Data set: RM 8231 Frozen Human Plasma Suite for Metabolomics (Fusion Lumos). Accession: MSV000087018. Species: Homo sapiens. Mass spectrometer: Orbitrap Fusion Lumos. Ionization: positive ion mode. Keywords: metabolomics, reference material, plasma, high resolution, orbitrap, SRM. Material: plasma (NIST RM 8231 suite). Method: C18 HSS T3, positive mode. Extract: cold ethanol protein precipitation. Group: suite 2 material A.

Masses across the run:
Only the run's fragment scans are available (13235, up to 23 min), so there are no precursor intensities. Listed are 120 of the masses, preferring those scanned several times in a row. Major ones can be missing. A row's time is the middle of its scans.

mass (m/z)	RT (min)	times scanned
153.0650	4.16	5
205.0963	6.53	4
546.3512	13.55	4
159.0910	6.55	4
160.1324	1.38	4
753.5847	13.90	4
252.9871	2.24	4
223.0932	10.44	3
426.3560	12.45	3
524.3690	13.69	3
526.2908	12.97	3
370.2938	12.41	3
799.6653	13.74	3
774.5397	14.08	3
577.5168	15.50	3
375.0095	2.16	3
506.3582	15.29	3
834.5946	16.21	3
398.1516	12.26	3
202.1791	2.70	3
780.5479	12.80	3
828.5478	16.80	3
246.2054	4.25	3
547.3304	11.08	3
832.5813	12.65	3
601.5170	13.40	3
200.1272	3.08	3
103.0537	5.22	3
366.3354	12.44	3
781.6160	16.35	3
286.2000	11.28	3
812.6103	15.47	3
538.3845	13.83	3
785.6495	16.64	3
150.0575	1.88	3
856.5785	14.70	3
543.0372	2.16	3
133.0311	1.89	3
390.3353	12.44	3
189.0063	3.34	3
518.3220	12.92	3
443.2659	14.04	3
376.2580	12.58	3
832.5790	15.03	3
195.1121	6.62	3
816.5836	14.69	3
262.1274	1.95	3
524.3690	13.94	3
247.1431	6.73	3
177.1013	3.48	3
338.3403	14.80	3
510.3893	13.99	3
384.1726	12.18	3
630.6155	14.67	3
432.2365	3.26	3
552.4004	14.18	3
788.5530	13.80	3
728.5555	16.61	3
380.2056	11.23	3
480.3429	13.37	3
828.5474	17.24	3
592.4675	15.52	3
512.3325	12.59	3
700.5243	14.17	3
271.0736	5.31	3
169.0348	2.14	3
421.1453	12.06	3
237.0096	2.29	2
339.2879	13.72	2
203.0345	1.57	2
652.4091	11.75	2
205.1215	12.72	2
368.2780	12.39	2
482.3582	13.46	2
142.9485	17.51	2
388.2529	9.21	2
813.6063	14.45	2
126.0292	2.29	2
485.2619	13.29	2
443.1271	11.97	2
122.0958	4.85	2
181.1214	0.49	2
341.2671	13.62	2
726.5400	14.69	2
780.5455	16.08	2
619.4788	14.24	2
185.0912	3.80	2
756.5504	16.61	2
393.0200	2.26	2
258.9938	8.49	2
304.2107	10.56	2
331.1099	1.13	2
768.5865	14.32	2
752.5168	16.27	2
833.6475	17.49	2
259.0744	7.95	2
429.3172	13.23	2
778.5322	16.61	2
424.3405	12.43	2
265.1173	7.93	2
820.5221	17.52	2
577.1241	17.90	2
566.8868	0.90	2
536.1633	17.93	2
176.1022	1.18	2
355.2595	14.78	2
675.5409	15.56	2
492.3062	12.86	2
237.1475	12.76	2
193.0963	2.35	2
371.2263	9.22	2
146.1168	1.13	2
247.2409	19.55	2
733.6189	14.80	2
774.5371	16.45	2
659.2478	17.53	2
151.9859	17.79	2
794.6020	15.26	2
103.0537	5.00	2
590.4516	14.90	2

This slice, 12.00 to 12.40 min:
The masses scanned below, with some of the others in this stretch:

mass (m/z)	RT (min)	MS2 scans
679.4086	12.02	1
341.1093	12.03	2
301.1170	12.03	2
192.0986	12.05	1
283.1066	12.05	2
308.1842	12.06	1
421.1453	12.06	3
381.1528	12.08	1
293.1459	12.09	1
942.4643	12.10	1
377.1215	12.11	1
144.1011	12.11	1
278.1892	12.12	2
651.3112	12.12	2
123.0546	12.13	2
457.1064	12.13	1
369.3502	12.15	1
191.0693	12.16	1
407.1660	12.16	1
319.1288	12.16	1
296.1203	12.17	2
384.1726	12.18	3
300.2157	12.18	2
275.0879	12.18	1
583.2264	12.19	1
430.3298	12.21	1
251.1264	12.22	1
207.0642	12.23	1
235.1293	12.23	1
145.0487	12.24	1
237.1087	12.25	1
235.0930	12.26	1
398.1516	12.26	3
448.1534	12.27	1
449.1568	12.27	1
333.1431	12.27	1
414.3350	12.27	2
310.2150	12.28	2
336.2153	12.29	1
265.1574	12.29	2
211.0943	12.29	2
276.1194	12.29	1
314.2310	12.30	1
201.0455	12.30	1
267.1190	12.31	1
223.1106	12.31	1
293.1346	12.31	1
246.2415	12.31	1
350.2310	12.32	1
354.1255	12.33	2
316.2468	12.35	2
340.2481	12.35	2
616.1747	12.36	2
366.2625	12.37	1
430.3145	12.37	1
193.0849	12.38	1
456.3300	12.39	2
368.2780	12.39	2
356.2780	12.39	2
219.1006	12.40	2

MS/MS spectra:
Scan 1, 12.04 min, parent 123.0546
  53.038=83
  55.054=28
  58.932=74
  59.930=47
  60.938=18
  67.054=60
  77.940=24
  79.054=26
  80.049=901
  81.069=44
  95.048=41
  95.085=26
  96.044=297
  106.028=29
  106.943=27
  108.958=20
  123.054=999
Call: C6H6N2O, [M+H]+: Nicotinamide or an isomer (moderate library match). NC(=O)c1cccnc1 Alternative with the same formula: Isonicotinamide (NC(=O)c1ccncc1).
Peak assignments: 123.054 C6H7N2O+ (precursor) | 106.028 C6H4NO+ (loss of NH3) | 96.044 C5H6NO+ (loss of HCN) | 80.049 C5H6N+ (loss of HNCO) | 53.038 C4H5+ (loss of C2H2N2O)

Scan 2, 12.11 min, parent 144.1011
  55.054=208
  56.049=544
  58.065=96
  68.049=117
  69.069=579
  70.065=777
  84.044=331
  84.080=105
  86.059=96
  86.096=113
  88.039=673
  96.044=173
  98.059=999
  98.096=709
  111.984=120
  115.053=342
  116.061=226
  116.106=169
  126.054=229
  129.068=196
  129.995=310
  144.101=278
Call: Ion formula C7H14NO2+; adduct and structure open. Confidence 0.99.
Peak assignments: 144.101 C7H14NO2+ (precursor) | 116.106 C6H14NO+ (loss of CO) | 98.096 C6H12N+ (loss of CH2O2) | 98.059 C5H8NO+ (loss of C2H6O) | 96.044 C5H6NO+ | 88.039 C3H6NO2+ (loss of C4H8) | 86.096 C5H12N+ (loss of C2H2O2) | 86.059 C4H8NO+ (loss of C3H6O) | 84.080 C5H10N+ (loss of C2H4O2) | 84.044 C4H6NO+ (loss of C3H8O) | 70.065 C4H8N+ (loss of C3H6O2) | 69.069 C5H9+ (loss of C2H5NO2) | 68.049 C4H6N+ (loss of C3H8O2) | 58.065 C3H8N+ (loss of C4H6O2) | 56.049 C3H6N+ (loss of C4H8O2) | 55.054 C4H7+ (loss of C3H7NO2)

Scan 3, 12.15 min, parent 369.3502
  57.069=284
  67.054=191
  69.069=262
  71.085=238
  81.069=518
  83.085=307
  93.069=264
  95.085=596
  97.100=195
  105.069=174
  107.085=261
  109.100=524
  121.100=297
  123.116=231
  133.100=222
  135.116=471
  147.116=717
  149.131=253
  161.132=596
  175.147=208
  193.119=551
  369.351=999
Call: The ion is best explained as C27H45+.
Peak assignments: 369.351 C27H45+ (precursor) | 175.147 C13H19+ | 161.132 C12H17+ | 149.131 C11H17+ | 147.116 C11H15+ | 135.116 C10H15+ | 133.100 C10H13+ | 123.116 C9H15+ | 121.100 C9H13+ | 109.100 C8H13+ | 107.085 C8H11+ | 105.069 C8H9+ | 97.100 C7H13+ | 95.085 C7H11+ | 93.069 C7H9+ | 83.085 C6H11+ | 81.069 C6H9+ | 71.085 C5H11+ | 69.069 C5H9+ | 67.054 C5H7+ | 57.069 C4H9+

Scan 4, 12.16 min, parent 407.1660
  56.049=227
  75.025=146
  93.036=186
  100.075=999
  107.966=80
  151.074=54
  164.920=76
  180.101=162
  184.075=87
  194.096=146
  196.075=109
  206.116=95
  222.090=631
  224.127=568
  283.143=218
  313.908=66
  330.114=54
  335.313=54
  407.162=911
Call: Fragments with one fitting formula: 100.075 C5H10NO+, 56.049 C3H6N+.

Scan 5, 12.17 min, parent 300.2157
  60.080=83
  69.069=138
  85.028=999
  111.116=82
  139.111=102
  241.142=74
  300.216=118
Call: Fragments are those of a acylcarnitine. Mass fits CAR 9:1, C16H29NO4, as [M+H]+. Double-bond position and branching are not determined.
Peak assignments: 300.216 C16H30NO4+ (precursor) | 241.142 C13H21O4+ (loss of C3H9N) | 139.111 C9H15O+ | 111.116 C8H15+ | 85.028 C4H5O2+ | 69.069 C5H9+ | 60.080 C3H10N+

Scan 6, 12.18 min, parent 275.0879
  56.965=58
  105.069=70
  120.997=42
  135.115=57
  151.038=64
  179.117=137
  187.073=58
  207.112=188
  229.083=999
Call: Mass differences fit CH2O2 to 229.083. Tentative formulas, best first: C8H20O8P+, score 0.54; C13H16NaO5+, score 0.18. If right, neutral C8H19O8P, [M+H]+. Assuming C8H20O8P+: assigned product ions: 229.083 C7H18O6P+, 151.038 C8H7O3+, 105.069 C8H9+.

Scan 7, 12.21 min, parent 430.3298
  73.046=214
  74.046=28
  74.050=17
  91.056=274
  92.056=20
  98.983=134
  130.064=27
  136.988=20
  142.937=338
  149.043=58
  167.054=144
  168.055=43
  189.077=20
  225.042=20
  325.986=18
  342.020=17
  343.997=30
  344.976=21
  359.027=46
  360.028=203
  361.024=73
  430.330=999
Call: Fragments with one fitting formula: 149.043 C5H9O5+, 130.064 C9H8N+.

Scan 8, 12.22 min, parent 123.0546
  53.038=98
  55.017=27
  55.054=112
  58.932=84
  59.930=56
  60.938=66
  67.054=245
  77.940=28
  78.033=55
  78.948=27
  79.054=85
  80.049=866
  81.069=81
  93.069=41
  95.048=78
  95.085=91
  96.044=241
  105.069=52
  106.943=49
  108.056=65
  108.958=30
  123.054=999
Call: C6H6N2O, seen as [M+H]+; assigned to Nicotinamide, NC(=O)c1cccnc1. Confidence 0.95.
Candidates for C6H6N2O [M+H]+, with the chance of each: Nicotinamide, NC(=O)c1cccnc1 (0.95) | none of these (0.05)
Peak assignments: 123.054 C6H7N2O+ (precursor) | 96.044 C5H6NO+ (loss of HCN) | 80.049 C5H6N+ (loss of HNCO) | 78.033 C5H4N+ (loss of CH3NO) | 67.054 C5H7+ (loss of CN2O) | 55.054 C4H7+ (loss of C2N2O) | 53.038 C4H5+ (loss of C2H2N2O)

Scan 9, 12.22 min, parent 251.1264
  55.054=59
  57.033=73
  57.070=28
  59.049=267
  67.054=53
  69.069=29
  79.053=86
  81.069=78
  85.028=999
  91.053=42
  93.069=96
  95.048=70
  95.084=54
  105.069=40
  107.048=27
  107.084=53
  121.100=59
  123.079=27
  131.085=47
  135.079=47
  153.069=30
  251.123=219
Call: Ion formula C14H19O4+; adduct and structure open. Confidence 0.99.
Candidates for C14H18O4 [M+H]+, with the chance of each: C=C(CO)C(=O)OC1CC2CC1C1C2CC2OC21 (0.07) | C=C(CO)C(=O)OC1CC2CC1C1CC3OC3C21 (0.04) | none of these (0.89)
Peak assignments: 251.123 C14H19O4+ (precursor) | 135.079 C9H11O+ | 131.085 C10H11+ | 121.100 C9H13+ | 107.084 C8H11+ | 95.084 C7H11+ | 95.048 C6H7O+ | 93.069 C7H9+ | 91.053 C7H7+ | 85.028 C4H5O2+ | 81.069 C6H9+ | 79.053 C6H7+ | 67.054 C5H7+ | 59.049 C3H7O+ | 57.033 C3H5O+ | 55.054 C4H7+

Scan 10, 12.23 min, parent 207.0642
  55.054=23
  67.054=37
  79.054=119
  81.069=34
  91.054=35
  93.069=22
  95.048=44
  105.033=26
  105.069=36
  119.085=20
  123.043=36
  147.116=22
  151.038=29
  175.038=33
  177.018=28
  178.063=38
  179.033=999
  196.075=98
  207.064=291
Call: Ion formula C11H11O4+; adduct and structure open. Confidence 0.99.
Peak assignments: 207.064 C11H11O4+ (precursor) | 179.033 C9H7O4+ (loss of C2H4) | 95.048 C6H7O+ | 79.054 C6H7+

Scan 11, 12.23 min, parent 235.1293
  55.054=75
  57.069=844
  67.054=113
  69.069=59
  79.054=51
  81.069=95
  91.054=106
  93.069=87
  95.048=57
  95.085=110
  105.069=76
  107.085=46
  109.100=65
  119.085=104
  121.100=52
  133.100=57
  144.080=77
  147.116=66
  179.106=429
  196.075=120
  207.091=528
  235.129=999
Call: Ion formula C12H20NaO3+; adduct and structure open. Confidence 0.94.
Candidates for C12H20O3 [M+Na]+, with the chance of each: Dihydrojasmonic Acid, CCCCCC1C(=O)CCC1CC(=O)O (0.27) | none of these (0.73)
Peak assignments: 235.129 C12H20NaO3+ (precursor) | 179.106 C11H15O2+ | 147.116 C11H15+ | 133.100 C10H13+ | 121.100 C9H13+ | 119.085 C9H11+ | 109.100 C8H13+ | 107.085 C8H11+ | 105.069 C8H9+ | 95.085 C7H11+ | 95.048 C6H7O+ | 93.069 C7H9+ | 91.054 C7H7+ | 81.069 C6H9+ | 79.054 C6H7+ | 69.069 C5H9+ | 67.054 C5H7+ | 57.069 C4H9+ | 55.054 C4H7+

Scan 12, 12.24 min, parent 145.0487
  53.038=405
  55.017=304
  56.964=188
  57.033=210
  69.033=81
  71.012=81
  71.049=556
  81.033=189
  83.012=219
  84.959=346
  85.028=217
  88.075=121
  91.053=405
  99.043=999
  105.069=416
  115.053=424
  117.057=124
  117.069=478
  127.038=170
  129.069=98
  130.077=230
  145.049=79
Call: Ion formula C6H9O4+; adduct and structure open. Confidence 0.99.
Peak assignments: 145.049 C6H9O4+ (precursor) | 127.038 C6H7O3+ (loss of H2O) | 99.043 C5H7O2+ (loss of CH2O2) | 85.028 C4H5O2+ (loss of C2H4O2) | 83.012 C4H3O2+ (loss of C2H6O2) | 81.033 C5H5O+ (loss of CH2O2 + H2O) | 71.049 C4H7O+ (loss of C2H2O3) | 71.012 C3H3O2+ (loss of C3H6O2) | 69.033 C4H5O+ (loss of C2H4O3) | 57.033 C3H5O+ (loss of C3H4O3) | 55.017 C3H3O+ (loss of C3H6O3) | 53.038 C4H5+ (loss of C2H4O4)

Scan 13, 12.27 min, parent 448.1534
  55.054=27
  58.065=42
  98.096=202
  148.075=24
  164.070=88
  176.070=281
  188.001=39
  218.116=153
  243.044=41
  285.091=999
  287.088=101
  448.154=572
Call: Putatively Aripiprazole (C23H27Cl2N3O2, [M+H]+): O=C1CCc2ccc(OCCCCN3CCN(c4cccc(Cl)c4Cl)CC3)cc2N1.
Peak assignments: 448.154 C23H28Cl2N3O2+ (precursor) | 285.091 C14H19Cl2N2+ (piece *CCCCN1CCN(c2cccc(Cl)c2Cl)CC1) | 243.044 C11H13Cl2N2+ (piece *CN1CCN(c2cccc(Cl)c2Cl)CC1) | 218.116 C13H16NO2+ (piece *CCCCOc1ccc2c(c1)NC(=O)CC2) | 188.001 C8H8Cl2N+ | 176.070 C10H10NO2+ (piece *COc1ccc2c(c1)NC(=O)CC2) | 164.070 C9H10NO2+ (piece *Oc1ccc2c(c1)NC(=O)CC2) | 148.075 C9H10NO+ (piece *c1ccc2c(c1)NC(=O)CC2) | 98.096 C6H12N+ | 55.054 C4H7+

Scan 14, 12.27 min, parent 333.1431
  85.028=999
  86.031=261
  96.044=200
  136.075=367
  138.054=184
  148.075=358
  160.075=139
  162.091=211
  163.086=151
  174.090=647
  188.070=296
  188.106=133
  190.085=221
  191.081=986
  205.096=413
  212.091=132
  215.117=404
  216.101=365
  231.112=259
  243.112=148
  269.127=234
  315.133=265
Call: Likely formula C17H20N2O5 ([M+H]+, ion C17H21N2O5+). Confidence 0.78.
Peak assignments: 269.127 C16H17N2O2+ (loss of CH2O2 + H2O) | 243.112 C14H15N2O2+ (loss of C3H6O3) | 231.112 C13H15N2O2+ | 216.101 C13H14NO2+ | 215.117 C13H15N2O+ | 212.091 C10H14NO4+ | 205.096 C11H13N2O2+ | 191.081 C10H11N2O2+ | 190.085 C11H12NO2+ | 188.106 C12H14NO+ | 188.070 C11H10NO2+ | 174.090 C11H12NO+ | 163.086 C9H11N2O+ | 162.091 C10H12NO+ | 160.075 C10H10NO+ | 148.075 C9H10NO+ | 138.054 C7H8NO2+ | 136.075 C8H10NO+ | 96.044 C5H6NO+ | 85.028 C4H5O2+

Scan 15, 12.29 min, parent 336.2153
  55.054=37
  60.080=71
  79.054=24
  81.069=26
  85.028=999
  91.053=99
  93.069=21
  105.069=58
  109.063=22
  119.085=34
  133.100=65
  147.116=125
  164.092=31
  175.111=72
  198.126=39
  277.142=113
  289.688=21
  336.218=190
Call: Ion formula C19H30NO4+; adduct and structure open. Confidence 1.00.
Peak assignments: 336.218 C19H30NO4+ (precursor) | 277.142 C16H21O4+ (loss of C3H9N) | 175.111 C12H15O+ | 147.116 C11H15+ | 133.100 C10H13+ | 105.069 C8H9+ | 91.053 C7H7+ | 85.028 C4H5O2+ | 60.080 C3H10N+

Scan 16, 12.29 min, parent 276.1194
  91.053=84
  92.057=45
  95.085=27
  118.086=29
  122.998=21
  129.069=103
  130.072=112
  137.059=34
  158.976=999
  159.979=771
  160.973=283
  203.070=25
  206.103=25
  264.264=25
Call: Tentative composition C13H19NNaO4+. Another ion of the same compound would help confirm this. Much of the strong signal is not assigned to this ion.

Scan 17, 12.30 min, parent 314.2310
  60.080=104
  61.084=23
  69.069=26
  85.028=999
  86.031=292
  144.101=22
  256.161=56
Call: acylcarnitine; CAR 10:1; C17H31NO4; [M+H]+. The chain is known only by its carbons and double bonds.
Peak assignments: 85.028 C4H5O2+ | 60.080 C3H10N+

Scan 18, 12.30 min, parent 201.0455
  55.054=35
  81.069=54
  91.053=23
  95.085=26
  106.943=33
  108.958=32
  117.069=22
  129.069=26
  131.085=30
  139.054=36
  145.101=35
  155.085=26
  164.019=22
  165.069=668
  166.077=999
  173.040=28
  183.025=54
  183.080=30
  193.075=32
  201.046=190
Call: Ion formula C13H10Cl+; adduct and structure open. May be an in-source fragment. Confidence 0.97.
Peak assignments: 201.046 C13H10Cl+ (precursor) | 166.077 C13H10+• | 165.069 C13H9+ (loss of HCl)

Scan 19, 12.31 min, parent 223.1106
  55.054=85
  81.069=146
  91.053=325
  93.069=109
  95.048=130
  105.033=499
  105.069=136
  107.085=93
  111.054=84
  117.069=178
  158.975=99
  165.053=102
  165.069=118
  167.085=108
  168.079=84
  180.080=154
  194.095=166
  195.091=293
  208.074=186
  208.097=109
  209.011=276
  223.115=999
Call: Fragments with one fitting formula: 167.085 C13H11+, 165.069 C13H9+, 117.069 C9H9+, 105.069 C8H9+, 91.053 C7H7+, 55.054 C4H7+. Often a marker: 91.053 (benzyl or tropylium); isomers are possible.

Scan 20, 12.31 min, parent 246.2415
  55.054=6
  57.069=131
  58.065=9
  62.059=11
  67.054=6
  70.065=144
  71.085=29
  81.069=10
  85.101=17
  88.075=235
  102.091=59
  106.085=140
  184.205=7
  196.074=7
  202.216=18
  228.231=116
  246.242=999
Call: Ion formula C14H32NO2+; adduct and structure open. Confidence 1.00.
Peak assignments: 246.242 C14H32NO2+ (precursor) | 228.231 C14H30NO+ (loss of H2O) | 202.216 C12H28NO+ (loss of C2H4O) | 85.101 C6H13+ | 81.069 C6H9+ | 71.085 C5H11+ | 57.069 C4H9+

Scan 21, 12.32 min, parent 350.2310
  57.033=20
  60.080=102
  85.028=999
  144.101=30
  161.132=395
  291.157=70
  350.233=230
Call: Ion formula C20H32NO4+; adduct and structure open. Confidence 1.00.
Peak assignments: 350.233 C20H32NO4+ (precursor) | 291.157 C17H23O4+ (loss of C3H9N) | 161.132 C12H17+ | 85.028 C4H5O2+ | 60.080 C3H10N+

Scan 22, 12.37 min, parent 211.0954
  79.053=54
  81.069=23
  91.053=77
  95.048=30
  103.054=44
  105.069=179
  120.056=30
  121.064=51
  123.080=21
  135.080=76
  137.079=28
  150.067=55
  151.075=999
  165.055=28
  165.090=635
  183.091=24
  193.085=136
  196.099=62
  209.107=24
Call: Likely formula C11H14O4 ([M+H]+, ion C11H15O4+). Confidence 0.94.
Candidates for C11H14O4 [M+H]+, with the chance of each: 3-(3,5-dimethoxyphenyl)propanoic acid, COc1cc(CCC(=O)O)cc(OC)c1 (0.38) | none of these (0.62)
Peak assignments: 165.090 C10H13O2+ (loss of CH2O2) | 151.075 C9H11O2+ (loss of C2H4O2) | 135.080 C9H11O+ (loss of C2H4O3) | 121.064 C8H9O+ (loss of C3H6O3) | 105.069 C8H9+ | 103.054 C8H7+ | 91.053 C7H7+ | 79.053 C6H7+

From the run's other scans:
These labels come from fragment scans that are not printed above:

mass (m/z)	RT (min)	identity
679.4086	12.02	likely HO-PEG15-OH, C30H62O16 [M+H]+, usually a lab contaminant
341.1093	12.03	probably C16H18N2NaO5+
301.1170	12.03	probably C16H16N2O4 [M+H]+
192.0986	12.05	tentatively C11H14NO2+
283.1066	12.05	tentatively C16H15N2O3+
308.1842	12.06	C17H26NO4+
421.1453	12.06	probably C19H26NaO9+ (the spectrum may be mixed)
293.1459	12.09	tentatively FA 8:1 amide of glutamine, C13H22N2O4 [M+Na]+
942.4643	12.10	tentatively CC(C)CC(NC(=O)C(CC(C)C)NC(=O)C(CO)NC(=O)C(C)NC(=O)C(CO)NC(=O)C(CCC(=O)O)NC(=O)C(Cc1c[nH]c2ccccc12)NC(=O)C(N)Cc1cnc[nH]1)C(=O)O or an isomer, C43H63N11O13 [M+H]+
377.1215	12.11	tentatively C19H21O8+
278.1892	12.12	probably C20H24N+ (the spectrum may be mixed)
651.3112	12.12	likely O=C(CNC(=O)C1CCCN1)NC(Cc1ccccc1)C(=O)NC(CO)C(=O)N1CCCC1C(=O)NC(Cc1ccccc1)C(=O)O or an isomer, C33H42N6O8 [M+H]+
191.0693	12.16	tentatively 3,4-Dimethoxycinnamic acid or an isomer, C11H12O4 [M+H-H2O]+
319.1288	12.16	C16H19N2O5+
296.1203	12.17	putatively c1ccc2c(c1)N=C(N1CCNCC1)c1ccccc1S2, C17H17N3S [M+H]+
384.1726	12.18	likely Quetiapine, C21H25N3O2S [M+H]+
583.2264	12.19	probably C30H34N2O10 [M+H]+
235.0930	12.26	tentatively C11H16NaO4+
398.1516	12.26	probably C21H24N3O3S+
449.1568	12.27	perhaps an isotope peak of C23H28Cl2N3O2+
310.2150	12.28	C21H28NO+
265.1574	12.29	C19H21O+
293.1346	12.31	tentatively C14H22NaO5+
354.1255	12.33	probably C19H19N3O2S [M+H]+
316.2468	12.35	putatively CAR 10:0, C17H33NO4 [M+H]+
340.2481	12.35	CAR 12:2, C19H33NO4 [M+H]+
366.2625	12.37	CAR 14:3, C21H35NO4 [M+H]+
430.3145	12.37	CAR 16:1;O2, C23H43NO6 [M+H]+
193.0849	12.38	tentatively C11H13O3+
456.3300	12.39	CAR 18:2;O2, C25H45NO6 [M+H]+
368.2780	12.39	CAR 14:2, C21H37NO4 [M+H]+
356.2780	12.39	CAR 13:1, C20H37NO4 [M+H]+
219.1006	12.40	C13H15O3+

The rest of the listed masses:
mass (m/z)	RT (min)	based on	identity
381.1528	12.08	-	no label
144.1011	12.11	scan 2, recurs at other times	C7H14NO2+ (perhaps background, or a peak's tail)
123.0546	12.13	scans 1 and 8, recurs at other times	Nicotinamide, C6H6N2O [M+H]+ (perhaps background, or a peak's tail)
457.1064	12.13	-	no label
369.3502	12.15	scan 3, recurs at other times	C27H45+ (perhaps background, or a peak's tail)
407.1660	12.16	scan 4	no label
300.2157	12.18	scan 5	CAR 9:1, C16H29NO4 [M+H]+
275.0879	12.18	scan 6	no label
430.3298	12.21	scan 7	no label
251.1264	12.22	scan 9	C14H19O4+
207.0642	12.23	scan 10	C11H11O4+
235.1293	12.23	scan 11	C12H20NaO3+
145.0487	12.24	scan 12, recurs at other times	C6H9O4+ (perhaps background, or a peak's tail)
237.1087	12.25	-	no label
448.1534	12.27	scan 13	putatively Aripiprazole, C23H27Cl2N3O2 [M+H]+
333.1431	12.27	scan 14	probably C17H20N2O5 [M+H]+
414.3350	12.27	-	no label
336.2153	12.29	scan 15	C19H30NO4+
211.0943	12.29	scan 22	probably C11H14O4 [M+H]+
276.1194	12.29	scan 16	tentatively C13H19NNaO4+ (the spectrum may be mixed)
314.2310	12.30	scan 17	CAR 10:1, C17H31NO4 [M+H]+
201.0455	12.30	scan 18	C13H10Cl+
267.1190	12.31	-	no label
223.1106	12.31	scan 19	no label
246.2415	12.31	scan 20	C14H32NO2+
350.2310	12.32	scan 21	C20H32NO4+
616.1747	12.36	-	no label